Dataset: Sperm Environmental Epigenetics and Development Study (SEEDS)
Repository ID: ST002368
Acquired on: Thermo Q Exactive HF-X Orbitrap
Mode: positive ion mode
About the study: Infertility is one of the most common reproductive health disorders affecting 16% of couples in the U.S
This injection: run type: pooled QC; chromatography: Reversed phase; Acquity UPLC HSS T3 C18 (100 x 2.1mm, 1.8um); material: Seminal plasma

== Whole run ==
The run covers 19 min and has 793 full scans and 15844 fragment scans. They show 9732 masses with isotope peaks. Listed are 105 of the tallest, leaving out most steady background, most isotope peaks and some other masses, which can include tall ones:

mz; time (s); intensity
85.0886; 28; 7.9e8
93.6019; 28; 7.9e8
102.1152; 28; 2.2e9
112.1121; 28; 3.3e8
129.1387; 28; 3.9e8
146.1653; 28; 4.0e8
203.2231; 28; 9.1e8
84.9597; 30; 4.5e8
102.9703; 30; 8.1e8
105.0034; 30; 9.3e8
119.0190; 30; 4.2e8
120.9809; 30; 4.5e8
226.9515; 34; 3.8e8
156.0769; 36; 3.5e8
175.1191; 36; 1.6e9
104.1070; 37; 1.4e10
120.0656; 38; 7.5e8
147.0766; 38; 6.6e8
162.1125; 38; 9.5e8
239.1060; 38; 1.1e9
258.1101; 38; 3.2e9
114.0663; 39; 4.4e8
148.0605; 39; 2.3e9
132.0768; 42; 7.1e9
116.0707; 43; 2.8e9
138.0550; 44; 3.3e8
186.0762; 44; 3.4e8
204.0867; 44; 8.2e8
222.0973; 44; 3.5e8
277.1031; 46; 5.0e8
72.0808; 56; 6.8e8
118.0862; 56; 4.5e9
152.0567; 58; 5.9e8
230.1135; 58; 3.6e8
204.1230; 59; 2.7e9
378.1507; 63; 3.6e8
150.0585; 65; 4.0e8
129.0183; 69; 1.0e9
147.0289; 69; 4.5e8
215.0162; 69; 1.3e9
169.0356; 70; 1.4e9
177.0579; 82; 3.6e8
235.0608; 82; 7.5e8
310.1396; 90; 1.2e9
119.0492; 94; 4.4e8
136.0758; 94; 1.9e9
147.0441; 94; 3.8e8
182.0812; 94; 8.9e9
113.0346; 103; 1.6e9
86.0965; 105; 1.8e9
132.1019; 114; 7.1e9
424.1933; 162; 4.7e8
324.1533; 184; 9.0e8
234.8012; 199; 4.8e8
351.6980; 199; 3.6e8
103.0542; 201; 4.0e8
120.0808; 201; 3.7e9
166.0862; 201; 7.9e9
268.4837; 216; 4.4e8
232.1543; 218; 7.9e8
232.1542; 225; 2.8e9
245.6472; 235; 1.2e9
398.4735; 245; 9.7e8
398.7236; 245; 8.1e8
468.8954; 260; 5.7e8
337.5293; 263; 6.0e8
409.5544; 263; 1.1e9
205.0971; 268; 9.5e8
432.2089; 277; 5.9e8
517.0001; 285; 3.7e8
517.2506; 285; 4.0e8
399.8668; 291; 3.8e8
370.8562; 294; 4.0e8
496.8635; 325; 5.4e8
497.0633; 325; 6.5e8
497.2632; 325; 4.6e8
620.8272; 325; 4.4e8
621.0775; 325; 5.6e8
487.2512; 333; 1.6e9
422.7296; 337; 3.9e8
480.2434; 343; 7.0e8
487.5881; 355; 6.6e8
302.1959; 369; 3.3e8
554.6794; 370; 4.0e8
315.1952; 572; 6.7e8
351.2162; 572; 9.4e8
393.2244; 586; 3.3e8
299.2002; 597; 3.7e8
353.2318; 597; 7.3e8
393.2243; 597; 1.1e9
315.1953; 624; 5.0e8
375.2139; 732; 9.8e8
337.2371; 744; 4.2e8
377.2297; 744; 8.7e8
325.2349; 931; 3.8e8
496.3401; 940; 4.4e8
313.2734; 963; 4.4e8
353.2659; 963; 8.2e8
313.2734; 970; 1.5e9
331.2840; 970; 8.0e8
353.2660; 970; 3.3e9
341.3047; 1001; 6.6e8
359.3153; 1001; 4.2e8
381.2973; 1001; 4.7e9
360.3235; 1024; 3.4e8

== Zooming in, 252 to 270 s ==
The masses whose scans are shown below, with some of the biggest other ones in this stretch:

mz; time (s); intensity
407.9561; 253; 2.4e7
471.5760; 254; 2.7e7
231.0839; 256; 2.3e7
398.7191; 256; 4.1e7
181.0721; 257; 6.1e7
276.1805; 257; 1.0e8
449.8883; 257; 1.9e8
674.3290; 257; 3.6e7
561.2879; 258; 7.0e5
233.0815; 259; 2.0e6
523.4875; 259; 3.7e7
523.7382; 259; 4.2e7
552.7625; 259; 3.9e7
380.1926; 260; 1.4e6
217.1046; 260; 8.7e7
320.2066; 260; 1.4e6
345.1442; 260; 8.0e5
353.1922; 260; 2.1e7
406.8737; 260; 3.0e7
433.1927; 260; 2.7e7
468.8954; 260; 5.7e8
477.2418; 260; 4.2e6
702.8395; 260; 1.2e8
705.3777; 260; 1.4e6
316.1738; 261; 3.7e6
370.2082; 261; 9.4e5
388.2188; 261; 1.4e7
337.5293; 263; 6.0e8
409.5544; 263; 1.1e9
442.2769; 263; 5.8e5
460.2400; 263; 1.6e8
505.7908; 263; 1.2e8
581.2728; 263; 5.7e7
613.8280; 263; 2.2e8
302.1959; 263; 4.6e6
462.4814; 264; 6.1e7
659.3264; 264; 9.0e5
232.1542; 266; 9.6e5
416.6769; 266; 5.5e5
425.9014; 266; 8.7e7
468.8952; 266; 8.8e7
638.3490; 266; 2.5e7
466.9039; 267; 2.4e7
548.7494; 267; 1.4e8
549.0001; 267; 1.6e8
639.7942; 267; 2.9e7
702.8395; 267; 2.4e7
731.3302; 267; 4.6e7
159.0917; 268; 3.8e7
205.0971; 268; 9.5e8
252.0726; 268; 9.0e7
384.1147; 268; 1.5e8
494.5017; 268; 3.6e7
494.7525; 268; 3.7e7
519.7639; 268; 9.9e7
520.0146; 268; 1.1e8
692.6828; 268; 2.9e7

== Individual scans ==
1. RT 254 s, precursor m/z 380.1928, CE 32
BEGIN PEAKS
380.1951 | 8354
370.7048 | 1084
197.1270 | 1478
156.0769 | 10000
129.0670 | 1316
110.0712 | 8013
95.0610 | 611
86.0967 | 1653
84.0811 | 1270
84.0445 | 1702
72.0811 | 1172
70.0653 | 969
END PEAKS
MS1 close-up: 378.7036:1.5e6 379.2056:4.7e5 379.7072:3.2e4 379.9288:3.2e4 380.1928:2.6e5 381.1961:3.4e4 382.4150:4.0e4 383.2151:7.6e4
Best ion formula, uncertain: C17H26N5O5+. (p = 0.84).
Peak assignments:
  70.0653: C4H8N+
  72.0811: C4H10N+
  84.0445: C4H6NO+
  84.0811: C5H10N+
  86.0967: C5H12N+
  95.0610: C5H7N2+
  110.0712: C5H8N3+
  156.0769: C6H10N3O2+
  197.1270: C8H15N5O+•
  380.1951: precursor

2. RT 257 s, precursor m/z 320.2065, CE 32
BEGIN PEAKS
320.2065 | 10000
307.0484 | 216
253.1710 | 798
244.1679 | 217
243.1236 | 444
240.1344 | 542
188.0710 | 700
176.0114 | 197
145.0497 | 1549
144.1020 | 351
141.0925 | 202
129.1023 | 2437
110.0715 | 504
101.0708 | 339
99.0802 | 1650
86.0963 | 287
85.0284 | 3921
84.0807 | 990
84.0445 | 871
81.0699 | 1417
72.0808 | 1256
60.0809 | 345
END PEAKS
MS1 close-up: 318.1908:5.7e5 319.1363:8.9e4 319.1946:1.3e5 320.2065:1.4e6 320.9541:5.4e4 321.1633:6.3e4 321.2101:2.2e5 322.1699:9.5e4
Fragments are those of a acylcarnitine. Mass fits CAR 8:0;O2, C15H29NO6, as [M+H]+. The places of the oxygens and of any double bond are not determined.
Peak assignments:
  60.0809: C3H10N+
  72.0808: C4H10N+
  81.0699: C6H9+
  84.0445: C4H6NO+
  84.0807: C5H10N+
  85.0284: C4H5O2+
  86.0963: C5H12N+
  99.0802: C6H11O+
  144.1020: C7H14NO2+
  145.0497: C6H9O4+
  243.1236: C12H19O5+
  320.2065: precursor

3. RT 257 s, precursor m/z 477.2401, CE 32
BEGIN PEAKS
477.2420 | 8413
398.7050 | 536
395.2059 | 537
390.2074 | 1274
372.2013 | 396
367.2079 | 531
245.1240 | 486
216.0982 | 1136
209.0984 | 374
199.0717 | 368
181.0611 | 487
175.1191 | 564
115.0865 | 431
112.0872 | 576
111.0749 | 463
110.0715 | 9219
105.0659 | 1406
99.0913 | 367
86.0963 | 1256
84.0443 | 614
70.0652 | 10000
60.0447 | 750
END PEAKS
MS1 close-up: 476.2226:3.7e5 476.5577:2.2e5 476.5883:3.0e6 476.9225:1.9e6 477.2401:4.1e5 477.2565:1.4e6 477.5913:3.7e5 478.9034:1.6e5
Best ion formula, uncertain: C17H33N8O8+. (p = 0.54) The spectrum may be mixed.
Structure candidates for C17H32N8O8 [M+H]+, most likely first:
  N=C(N)NCCCC(NC(=O)C(CCC(N)=O)NC(=O)C(N)CO)C(=O)NC(CO)C(=O)O (in silico), p=0.13
  not listed, p=0.87
Peak assignments:
  60.0447: C2H6NO+
  70.0652: C4H8N+
  84.0443: C4H6NO+
  86.0963: C5H12N+
  105.0659: C3H9N2O2+
  110.0715: C5H8N3+
  112.0872: C5H10N3+
  115.0865: C5H11N2O+
  175.1191: C6H15N4O2+
  181.0611: C8H9N2O3+
  216.0982: C8H14N3O4+
  245.1240: C9H17N4O4+
  477.2420: precursor

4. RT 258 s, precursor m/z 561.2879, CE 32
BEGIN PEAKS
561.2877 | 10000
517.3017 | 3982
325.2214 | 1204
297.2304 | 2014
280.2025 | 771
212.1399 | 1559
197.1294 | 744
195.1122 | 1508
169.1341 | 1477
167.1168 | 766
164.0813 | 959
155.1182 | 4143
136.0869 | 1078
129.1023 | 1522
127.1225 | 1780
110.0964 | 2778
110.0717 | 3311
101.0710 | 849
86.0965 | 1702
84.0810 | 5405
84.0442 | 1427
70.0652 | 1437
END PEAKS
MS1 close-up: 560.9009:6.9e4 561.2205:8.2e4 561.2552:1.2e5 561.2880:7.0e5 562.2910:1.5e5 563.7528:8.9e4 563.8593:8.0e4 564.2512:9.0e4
Small ions: 169.1341 C9H17N2O+, 164.0813 C8H10N3O+, 155.1182 C8H15N2O+, 136.0869 C7H10N3+, 129.1023 C6H13N2O+, 127.1225 C7H15N2+, 110.0964 C7H12N+, 110.0717 C5H8N3+, 101.0710 C4H9N2O+, 86.0965 C5H12N+, 84.0810 C5H10N+, 84.0442 C4H6NO+, 70.0652 C4H8N+. Commonly read as 110.0717 (histidine immonium), 86.0965 (leucine or isoleucine immonium), 84.0810 (lysine or pipecolate immonium), though other structures fit.

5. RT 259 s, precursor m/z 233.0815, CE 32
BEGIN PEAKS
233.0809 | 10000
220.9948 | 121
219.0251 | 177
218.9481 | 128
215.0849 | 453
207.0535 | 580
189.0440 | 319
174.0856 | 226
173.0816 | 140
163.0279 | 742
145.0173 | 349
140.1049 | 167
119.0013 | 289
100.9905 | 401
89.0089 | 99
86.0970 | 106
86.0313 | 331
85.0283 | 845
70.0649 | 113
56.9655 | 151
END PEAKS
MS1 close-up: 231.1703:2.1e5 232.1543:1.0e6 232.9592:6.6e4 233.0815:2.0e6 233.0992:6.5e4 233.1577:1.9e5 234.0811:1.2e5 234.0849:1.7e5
Small ions: 86.0970 C5H12N+, 85.0283 C4H5O2+, 70.0649 C4H8N+.

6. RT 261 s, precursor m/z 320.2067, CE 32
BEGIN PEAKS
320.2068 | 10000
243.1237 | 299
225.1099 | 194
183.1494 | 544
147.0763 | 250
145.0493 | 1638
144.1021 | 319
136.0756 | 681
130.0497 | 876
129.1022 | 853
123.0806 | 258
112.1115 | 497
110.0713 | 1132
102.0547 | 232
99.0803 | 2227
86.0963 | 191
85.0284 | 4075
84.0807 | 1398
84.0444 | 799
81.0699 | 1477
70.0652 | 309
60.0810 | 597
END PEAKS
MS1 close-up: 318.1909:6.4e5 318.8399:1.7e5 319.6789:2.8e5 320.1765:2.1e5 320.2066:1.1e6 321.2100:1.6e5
[M+H]+ of CAR 8:0;O2, C15H29NO6 (rule-based lipid annotation).
Peak assignments:
  60.0810: C3H10N+
  70.0652: C4H8N+
  81.0699: C6H9+
  84.0444: C4H6NO+
  84.0807: C5H10N+
  85.0284: C4H5O2+
  86.0963: C5H12N+
  99.0803: C6H11O+
  102.0547: C4H8NO2+
  112.1115: C7H14N+
  123.0806: C8H11O+
  130.0497: C5H8NO3+
  136.0756: C8H10NO+
  144.1021: C7H14NO2+
  145.0493: C6H9O4+
  243.1237: C12H19O5+
  320.2068: precursor

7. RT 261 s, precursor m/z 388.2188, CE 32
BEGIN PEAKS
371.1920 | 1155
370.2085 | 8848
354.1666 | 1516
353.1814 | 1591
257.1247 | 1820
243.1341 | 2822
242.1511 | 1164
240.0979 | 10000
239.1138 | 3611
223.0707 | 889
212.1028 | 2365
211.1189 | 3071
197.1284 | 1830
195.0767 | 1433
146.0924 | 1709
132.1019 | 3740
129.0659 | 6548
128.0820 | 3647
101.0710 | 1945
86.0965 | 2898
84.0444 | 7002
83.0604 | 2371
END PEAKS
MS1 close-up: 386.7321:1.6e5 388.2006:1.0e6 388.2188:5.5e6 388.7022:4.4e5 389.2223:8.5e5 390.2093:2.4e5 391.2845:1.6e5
Likely formula C16H29N5O6 ([M+H]+, ion C16H30N5O6+). (p = 1.00).
Structure candidates for C16H29N5O6 [M+H]+, most likely first:
  Gln-Gln-Leu, CC(C)CC(NC(=O)C(CCC(N)=O)NC(=O)C(N)CCC(N)=O)C(=O)O, p=0.28
  Gln-Gln-Ile, CCC(C)C(NC(=O)C(CCC(N)=O)NC(=O)C(N)CCC(N)=O)C(=O)O, p=0.15
  not listed, p=0.57
Peak assignments:
  83.0604: C4H7N2+
  84.0444: C4H6NO+
  86.0965: C5H12N+
  101.0710: C4H9N2O+
  128.0820: C5H10N3O+
  129.0659: C5H9N2O2+
  132.1019: C6H14NO2+
  146.0924: C5H12N3O2+
  195.0767: C9H11N2O3+
  197.1284: C10H17N2O2+
  211.1189: C9H15N4O2+
  212.1028: C9H14N3O3+
  239.1138: C10H15N4O3+
  240.0979: C10H14N3O4+
  243.1341: C11H19N2O4+
  257.1247: C10H17N4O4+
  353.1814: C16H25N4O5+ (H2O + NH3 lost)
  370.2085: C16H28N5O5+ (H2O lost)
  371.1920: C16H27N4O6+ (NH3 lost)

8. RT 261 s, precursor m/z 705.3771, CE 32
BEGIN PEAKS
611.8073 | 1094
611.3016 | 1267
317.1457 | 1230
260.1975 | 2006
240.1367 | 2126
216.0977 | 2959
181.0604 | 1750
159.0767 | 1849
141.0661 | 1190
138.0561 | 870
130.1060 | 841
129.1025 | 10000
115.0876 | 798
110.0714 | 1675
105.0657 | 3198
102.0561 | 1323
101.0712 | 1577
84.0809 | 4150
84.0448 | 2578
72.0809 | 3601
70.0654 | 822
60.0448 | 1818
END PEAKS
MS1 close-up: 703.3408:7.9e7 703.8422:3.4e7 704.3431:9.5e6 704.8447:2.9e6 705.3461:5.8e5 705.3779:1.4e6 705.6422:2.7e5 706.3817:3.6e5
Small ions: 159.0767 C6H11N2O3+, 141.0661 C6H9N2O2+, 129.1025 C6H13N2O+, 110.0714 C5H8N3+, 105.0657 C3H9N2O2+, 101.0712 C4H9N2O+, 84.0809 C5H10N+, 84.0448 C4H6NO+, 72.0809 C4H10N+, 70.0654 C4H8N+, 60.0448 C2H6NO+. Commonly read as 110.0714 (histidine immonium), 84.0809 (lysine or pipecolate immonium), 84.0448 (glutamate or glutamine fragment), though other structures fit. The spectrum may be mixed.

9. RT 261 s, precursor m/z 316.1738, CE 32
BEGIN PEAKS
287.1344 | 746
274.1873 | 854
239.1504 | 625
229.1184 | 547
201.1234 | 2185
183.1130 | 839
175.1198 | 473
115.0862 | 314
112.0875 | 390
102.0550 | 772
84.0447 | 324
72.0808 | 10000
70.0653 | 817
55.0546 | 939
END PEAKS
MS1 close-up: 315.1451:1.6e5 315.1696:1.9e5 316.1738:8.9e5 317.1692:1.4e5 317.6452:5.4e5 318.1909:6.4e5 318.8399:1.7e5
Small ions: 102.0550 C4H8NO2+, 72.0808 C4H10N+, 70.0653 C4H8N+, 55.0546 C4H7+. Formula candidates: C19H26NOS+ 0.13.

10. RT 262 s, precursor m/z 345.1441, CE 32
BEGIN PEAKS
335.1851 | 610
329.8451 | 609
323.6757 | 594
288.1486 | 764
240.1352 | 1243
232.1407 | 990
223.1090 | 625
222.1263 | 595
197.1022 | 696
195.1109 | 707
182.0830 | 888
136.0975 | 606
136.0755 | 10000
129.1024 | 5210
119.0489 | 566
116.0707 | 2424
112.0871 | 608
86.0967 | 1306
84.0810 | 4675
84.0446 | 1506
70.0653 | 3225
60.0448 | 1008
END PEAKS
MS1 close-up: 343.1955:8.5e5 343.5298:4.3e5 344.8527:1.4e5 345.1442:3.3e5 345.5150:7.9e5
Tentatively Tyr-Tyr, NC(Cc1ccc(O)cc1)C(=O)NC(Cc1ccc(O)cc1)C(=O)O or a related isomer (C18H20N2O5, [M+H]+). (p = 0.69) Likely class: Carboxylic acids and derivatives. The spectrum may be mixed.
Structure candidates for C18H20N2O5 [M+H]+, most likely first:
  Tyr-Tyr, NC(Cc1ccc(O)cc1)C(=O)NC(Cc1ccc(O)cc1)C(=O)O, p=0.21
  not listed, p=0.79
Peak assignments:
  60.0448: C2H6NO+
  70.0653: C4H8N+
  84.0446: C4H6NO+
  84.0810: C5H10N+
  86.0967: C5H12N+
  116.0707: C5H10NO2+
  119.0489: C8H7O+
  129.1024: C6H13N2O+
  136.0755: C8H10NO+
  136.0975: C5H14NO3+

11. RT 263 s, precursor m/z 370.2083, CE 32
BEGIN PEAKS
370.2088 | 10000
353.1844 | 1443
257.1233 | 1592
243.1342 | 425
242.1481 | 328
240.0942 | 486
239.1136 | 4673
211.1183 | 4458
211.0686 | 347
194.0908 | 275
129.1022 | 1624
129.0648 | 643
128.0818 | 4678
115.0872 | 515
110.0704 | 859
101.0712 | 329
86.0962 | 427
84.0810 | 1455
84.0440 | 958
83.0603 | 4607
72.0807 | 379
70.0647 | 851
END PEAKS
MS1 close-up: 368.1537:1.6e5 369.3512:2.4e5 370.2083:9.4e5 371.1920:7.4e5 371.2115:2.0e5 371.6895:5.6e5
Comes out with scan 7, and together they fit one molecule, C16H29N5O6, as [M+H]+ there and [M+H-H2O]+ here. The ion is then C16H28N5O5+.
Peak assignments:
  70.0647: C4H8N+
  72.0807: C4H10N+
  83.0603: C4H7N2+
  84.0440: C4H6NO+
  84.0810: C5H10N+
  86.0962: C5H12N+
  101.0712: C4H9N2O+
  110.0704: C5H8N3+
  115.0872: C5H11N2O+
  128.0818: C5H10N3O+
  129.1022: C6H13N2O+
  211.1183: C9H15N4O2+
  239.1136: C10H15N4O3+
  243.1342: C11H19N2O4+
  370.2088: precursor

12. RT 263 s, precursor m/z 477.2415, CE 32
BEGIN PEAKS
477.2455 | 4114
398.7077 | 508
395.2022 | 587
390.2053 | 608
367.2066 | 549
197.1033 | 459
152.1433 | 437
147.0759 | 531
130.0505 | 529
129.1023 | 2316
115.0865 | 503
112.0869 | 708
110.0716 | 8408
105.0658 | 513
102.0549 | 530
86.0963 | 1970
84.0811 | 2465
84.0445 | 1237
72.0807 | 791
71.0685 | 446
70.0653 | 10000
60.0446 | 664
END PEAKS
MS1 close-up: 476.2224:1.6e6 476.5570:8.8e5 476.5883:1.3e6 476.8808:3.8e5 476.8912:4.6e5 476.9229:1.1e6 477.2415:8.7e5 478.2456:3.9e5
Small ions: 147.0759 C5H11N2O3+, 130.0505 C5H8NO3+, 129.1023 C6H13N2O+, 115.0865 C5H11N2O+, 112.0869 C5H10N3+, 110.0716 C5H8N3+, 105.0658 C3H9N2O2+, 102.0549 C4H8NO2+, 86.0963 C5H12N+, 84.0811 C5H10N+, 84.0445 C4H6NO+, 72.0807 C4H10N+, 70.0653 C4H8N+, 60.0446 C2H6NO+. Commonly read as 110.0716 (histidine immonium), 86.0963 (leucine or isoleucine immonium), 84.0811 (lysine or pipecolate immonium), though other structures fit. The spectrum may be mixed.

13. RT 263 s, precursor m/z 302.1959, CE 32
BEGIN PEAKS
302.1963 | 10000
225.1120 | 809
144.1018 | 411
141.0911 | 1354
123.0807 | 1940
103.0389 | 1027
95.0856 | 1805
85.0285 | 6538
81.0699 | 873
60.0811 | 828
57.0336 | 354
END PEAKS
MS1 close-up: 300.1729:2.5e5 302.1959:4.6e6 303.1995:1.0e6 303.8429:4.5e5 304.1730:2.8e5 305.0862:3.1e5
Lipid: CAR 8:1;O (C15H27NO5, [M+H]+).
Peak assignments:
  57.0336: C3H5O+
  60.0811: C3H10N+
  81.0699: C6H9+
  85.0285: C4H5O2+
  95.0856: C7H11+
  103.0389: C4H7O3+
  123.0807: C8H11O+
  141.0911: C8H13O2+
  144.1018: C7H14NO2+
  225.1120: C12H17O4+
  302.1963: precursor

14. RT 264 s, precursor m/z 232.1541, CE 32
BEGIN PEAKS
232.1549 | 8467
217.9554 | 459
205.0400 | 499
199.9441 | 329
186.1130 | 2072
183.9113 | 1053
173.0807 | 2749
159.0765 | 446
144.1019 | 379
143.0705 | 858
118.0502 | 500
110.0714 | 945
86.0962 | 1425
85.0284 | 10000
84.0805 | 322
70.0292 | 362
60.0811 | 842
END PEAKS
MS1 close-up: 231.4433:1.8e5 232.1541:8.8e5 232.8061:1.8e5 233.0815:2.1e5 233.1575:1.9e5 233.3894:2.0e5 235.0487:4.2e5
Level 3: CAR 4:0 | C11H21NO4 | [M+H]+. Branching and the place of the chain on the backbone are not determined.
Peak assignments:
  60.0811: C3H10N+
  85.0284: C4H5O2+
  86.0962: C5H12N+
  118.0502: C4H8NO3+
  143.0705: C7H11O3+ (C4H11NO lost)
  173.0807: C8H13O4+ (C3H9N lost)
  186.1130: C9H16NO3+ (C2H6O lost)
  232.1549: precursor

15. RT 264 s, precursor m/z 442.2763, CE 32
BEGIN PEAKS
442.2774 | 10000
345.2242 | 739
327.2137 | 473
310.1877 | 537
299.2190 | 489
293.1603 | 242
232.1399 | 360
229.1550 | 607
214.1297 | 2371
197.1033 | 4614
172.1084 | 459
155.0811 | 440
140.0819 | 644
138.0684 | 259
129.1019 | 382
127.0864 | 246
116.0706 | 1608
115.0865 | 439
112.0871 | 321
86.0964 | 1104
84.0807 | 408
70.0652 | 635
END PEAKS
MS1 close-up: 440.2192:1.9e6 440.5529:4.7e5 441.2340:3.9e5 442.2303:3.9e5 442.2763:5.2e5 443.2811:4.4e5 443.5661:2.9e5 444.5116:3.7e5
Small ions: 172.1084 C7H14N3O2+, 140.0819 C6H10N3O+, 129.1019 C6H13N2O+, 127.0864 C6H11N2O+, 116.0706 C5H10NO2+, 115.0865 C5H11N2O+, 112.0871 C5H10N3+, 86.0964 C5H12N+, 84.0807 C5H10N+, 70.0652 C4H8N+. Commonly read as 86.0964 (leucine or isoleucine immonium), though other structures fit.

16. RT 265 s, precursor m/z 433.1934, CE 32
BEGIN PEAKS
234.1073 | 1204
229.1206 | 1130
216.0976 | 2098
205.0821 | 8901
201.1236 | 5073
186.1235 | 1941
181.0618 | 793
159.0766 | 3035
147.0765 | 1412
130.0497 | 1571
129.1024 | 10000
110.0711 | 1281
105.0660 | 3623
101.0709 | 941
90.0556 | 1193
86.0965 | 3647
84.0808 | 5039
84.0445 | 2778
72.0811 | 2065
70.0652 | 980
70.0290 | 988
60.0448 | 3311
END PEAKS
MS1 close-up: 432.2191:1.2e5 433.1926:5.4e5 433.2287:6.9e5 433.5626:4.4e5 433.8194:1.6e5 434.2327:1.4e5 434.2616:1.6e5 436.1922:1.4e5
Likely formula C17H28N4O9 ([M+H]+, ion C17H29N4O9+). (p = 0.90) Likely class: Polypeptides. A better scan would help confirm this. The spectrum may be mixed.
Peak assignments:
  60.0448: C2H6NO+
  70.0290: C3H4NO+
  70.0652: C4H8N+
  72.0811: C4H10N+
  84.0445: C4H6NO+
  84.0808: C5H10N+
  86.0965: C5H12N+
  90.0556: C3H8NO2+
  101.0709: C4H9N2O+
  105.0660: C3H9N2O2+
  110.0711: C5H8N3+
  129.1024: C6H13N2O+
  130.0497: C5H8NO3+
  147.0765: C5H11N2O3+
  159.0766: C6H11N2O3+
  181.0618: C8H9N2O3+
  186.1235: C8H16N3O2+
  201.1236: C9H17N2O3+
  205.0821: C7H13N2O5+
  216.0976: C8H14N3O4+
  229.1206: C13H15N3O+•

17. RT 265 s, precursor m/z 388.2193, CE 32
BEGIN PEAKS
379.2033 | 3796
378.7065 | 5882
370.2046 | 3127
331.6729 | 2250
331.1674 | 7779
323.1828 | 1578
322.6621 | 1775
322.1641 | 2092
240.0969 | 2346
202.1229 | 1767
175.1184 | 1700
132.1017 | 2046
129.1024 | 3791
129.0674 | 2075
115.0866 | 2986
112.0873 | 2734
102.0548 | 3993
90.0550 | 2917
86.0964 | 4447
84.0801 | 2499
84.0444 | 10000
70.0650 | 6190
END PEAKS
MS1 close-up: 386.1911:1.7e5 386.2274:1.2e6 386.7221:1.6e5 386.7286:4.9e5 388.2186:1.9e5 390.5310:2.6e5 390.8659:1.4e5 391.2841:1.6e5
Likely formula C16H29N5O6 ([M+H]+, ion C16H30N5O6+). A better scan would help confirm this. (p = 0.92).
Structure candidates for C16H29N5O6 [M+H]+, most likely first:
  Gln-Gln-Leu, CC(C)CC(NC(=O)C(CCC(N)=O)NC(=O)C(N)CCC(N)=O)C(=O)O, p=0.25
  Gln-Gln-Ile, CCC(C)C(NC(=O)C(CCC(N)=O)NC(=O)C(N)CCC(N)=O)C(=O)O, p=0.14
  not listed, p=0.61
Peak assignments:
  70.0650: C4H8N+
  84.0444: C4H6NO+
  84.0801: C5H10N+
  86.0964: C5H12N+
  90.0550: C3H8NO2+
  102.0548: C4H8NO2+
  112.0873: C5H10N3+
  115.0866: C5H11N2O+
  129.1024: C6H13N2O+
  132.1017: C6H14NO2+
  175.1184: C6H15N4O2+
  202.1229: C13H16NO+
  322.1641: C15H22N4O4+•

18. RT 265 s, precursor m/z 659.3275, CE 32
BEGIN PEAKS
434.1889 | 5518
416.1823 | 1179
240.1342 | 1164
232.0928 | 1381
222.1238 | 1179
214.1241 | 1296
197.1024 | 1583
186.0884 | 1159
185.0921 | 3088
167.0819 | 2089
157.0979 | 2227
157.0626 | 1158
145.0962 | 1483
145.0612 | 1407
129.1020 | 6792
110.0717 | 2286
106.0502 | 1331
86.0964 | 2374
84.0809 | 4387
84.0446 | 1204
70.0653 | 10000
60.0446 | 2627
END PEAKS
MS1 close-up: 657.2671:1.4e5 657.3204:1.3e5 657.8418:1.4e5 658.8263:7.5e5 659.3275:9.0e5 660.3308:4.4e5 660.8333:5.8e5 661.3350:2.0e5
Small ions: 167.0819 C8H11N2O2+, 145.0612 C5H9N2O3+, 129.1020 C6H13N2O+, 110.0717 C5H8N3+, 106.0502 C3H8NO3+, 86.0964 C5H12N+, 84.0809 C5H10N+, 84.0446 C4H6NO+, 70.0653 C4H8N+, 60.0446 C2H6NO+. Commonly read as 110.0717 (histidine immonium), 86.0964 (leucine or isoleucine immonium), 84.0809 (lysine or pipecolate immonium), though other structures fit.

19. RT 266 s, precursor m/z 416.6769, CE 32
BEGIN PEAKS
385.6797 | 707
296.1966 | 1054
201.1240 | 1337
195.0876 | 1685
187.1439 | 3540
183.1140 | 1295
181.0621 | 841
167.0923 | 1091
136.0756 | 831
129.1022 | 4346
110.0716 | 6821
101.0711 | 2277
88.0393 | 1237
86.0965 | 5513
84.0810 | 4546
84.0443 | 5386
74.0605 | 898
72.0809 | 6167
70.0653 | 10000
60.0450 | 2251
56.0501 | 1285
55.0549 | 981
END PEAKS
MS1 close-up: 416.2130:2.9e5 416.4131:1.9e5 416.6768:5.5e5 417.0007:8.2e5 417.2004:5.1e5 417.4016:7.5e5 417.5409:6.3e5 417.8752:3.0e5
Small ions: 136.0756 C8H10NO+, 129.1022 C6H13N2O+, 110.0716 C5H8N3+, 101.0711 C4H9N2O+, 88.0393 C3H6NO2+, 86.0965 C5H12N+, 84.0810 C5H10N+, 84.0443 C4H6NO+, 74.0605 C3H8NO+, 72.0809 C4H10N+, 70.0653 C4H8N+, 60.0450 C2H6NO+, 56.0501 C3H6N+, 55.0549 C4H7+. Commonly read as 110.0716 (histidine immonium), 86.0965 (leucine or isoleucine immonium), 84.0810 (lysine or pipecolate immonium), though other structures fit. The spectrum may be mixed.

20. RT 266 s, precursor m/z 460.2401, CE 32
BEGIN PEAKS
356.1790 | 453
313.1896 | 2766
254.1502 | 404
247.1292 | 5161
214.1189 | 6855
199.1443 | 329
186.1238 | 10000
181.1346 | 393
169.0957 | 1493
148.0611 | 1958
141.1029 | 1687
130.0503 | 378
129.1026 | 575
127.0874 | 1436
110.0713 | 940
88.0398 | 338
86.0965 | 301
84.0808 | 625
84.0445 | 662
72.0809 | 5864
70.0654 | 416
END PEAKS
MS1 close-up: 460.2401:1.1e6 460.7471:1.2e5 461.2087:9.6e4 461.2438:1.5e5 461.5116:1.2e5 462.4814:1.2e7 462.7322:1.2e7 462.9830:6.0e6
Likely formula C19H33N5O8 ([M+H]+, ion C19H34N5O8+). (p = 0.99). Likely class: Polypeptides.
Structure candidates for C19H33N5O8 [M+H]+, most likely first:
  CC(C)C(NC(=O)C(N)CC(N)=O)C(=O)NC(C(=O)NC(CCC(=O)O)C(=O)O)C(C)C (in silico), p=0.19
  not listed, p=0.81
Peak assignments:
  70.0654: C4H8N+
  72.0809: C4H10N+
  84.0445: C4H6NO+
  84.0808: C5H10N+
  110.0713: C5H8N3+
  127.0874: C6H11N2O+
  129.1026: C6H13N2O+
  141.1029: C7H13N2O+
  169.0957: C6H11N5O+•
  186.1238: C8H16N3O2+
  214.1189: C9H16N3O3+
  247.1292: C10H19N2O5+
  254.1502: C12H20N3O3+
  356.1790: C11H26N5O8+

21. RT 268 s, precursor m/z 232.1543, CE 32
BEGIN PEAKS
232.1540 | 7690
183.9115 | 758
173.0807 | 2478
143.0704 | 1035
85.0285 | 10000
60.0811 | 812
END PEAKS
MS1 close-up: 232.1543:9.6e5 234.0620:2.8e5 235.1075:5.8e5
[M+H]+ of CAR 4:0, C11H21NO4 (rule-based lipid annotation). The spectrum gives chain length, not branching or attachment site.
Peak assignments:
  60.0811: C3H10N+
  85.0285: C4H5O2+
  143.0704: C7H11O3+ (C4H11NO lost)
  173.0807: C8H13O4+ (C3H9N lost)
  232.1540: precursor

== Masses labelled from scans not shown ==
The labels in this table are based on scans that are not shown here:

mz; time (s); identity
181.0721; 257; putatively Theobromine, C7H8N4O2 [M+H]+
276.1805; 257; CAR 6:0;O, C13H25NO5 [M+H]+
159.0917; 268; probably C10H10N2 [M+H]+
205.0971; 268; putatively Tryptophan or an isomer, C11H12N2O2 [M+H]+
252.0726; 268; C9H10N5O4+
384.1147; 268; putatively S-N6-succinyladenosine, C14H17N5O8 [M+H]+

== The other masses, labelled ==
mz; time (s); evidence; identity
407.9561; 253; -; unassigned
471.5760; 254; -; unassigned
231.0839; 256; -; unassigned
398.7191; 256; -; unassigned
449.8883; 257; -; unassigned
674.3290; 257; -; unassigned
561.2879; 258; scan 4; unassigned
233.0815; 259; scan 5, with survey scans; probably an isotope peak of 231.0839
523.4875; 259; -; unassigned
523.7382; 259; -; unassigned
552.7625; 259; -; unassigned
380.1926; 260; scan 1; tentatively C17H26N5O5+
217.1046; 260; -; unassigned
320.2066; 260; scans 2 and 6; CAR 8:0;O2, C15H29NO6 [M+H]+
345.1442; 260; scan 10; tentatively Tyr-Tyr or an isomer, C18H20N2O5 [M+H]+ (the spectrum may be mixed)
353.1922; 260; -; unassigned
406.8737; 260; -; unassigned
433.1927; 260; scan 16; probably C17H28N4O9 [M+H]+ (the spectrum may be mixed)
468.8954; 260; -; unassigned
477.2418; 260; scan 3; tentatively C17H33N8O8+ (the spectrum may be mixed)
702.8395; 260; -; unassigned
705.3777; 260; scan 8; unassigned
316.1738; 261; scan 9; unassigned
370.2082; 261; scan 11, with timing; probably [M+H-H2O]+ of the molecule that gives 388.2188 (C16H29N5O6)
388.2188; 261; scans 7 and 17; probably C16H29N5O6 [M+H]+
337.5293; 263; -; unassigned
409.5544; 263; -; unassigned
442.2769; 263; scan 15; unassigned
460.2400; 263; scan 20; probably C19H33N5O8 [M+H]+
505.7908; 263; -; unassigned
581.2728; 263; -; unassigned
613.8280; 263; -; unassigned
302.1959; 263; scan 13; CAR 8:1;O, C15H27NO5 [M+H]+
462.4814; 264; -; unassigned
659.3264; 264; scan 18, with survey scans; probably an isotope peak of 658.8258
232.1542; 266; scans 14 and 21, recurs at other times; CAR 4:0, C11H21NO4 [M+H]+ (perhaps background, or a peak's tail)
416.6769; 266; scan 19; unassigned
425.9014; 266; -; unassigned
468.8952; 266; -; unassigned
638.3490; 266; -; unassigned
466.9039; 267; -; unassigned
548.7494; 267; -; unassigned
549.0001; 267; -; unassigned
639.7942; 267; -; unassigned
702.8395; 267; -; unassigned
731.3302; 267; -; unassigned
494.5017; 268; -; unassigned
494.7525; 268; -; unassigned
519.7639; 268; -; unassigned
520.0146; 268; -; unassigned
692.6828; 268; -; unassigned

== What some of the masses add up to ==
- At 261 s, 2 masses probably come from one molecule, C16H29N5O6: 388.2188 [M+H]+ and 370.2082 [M+H-H2O]+.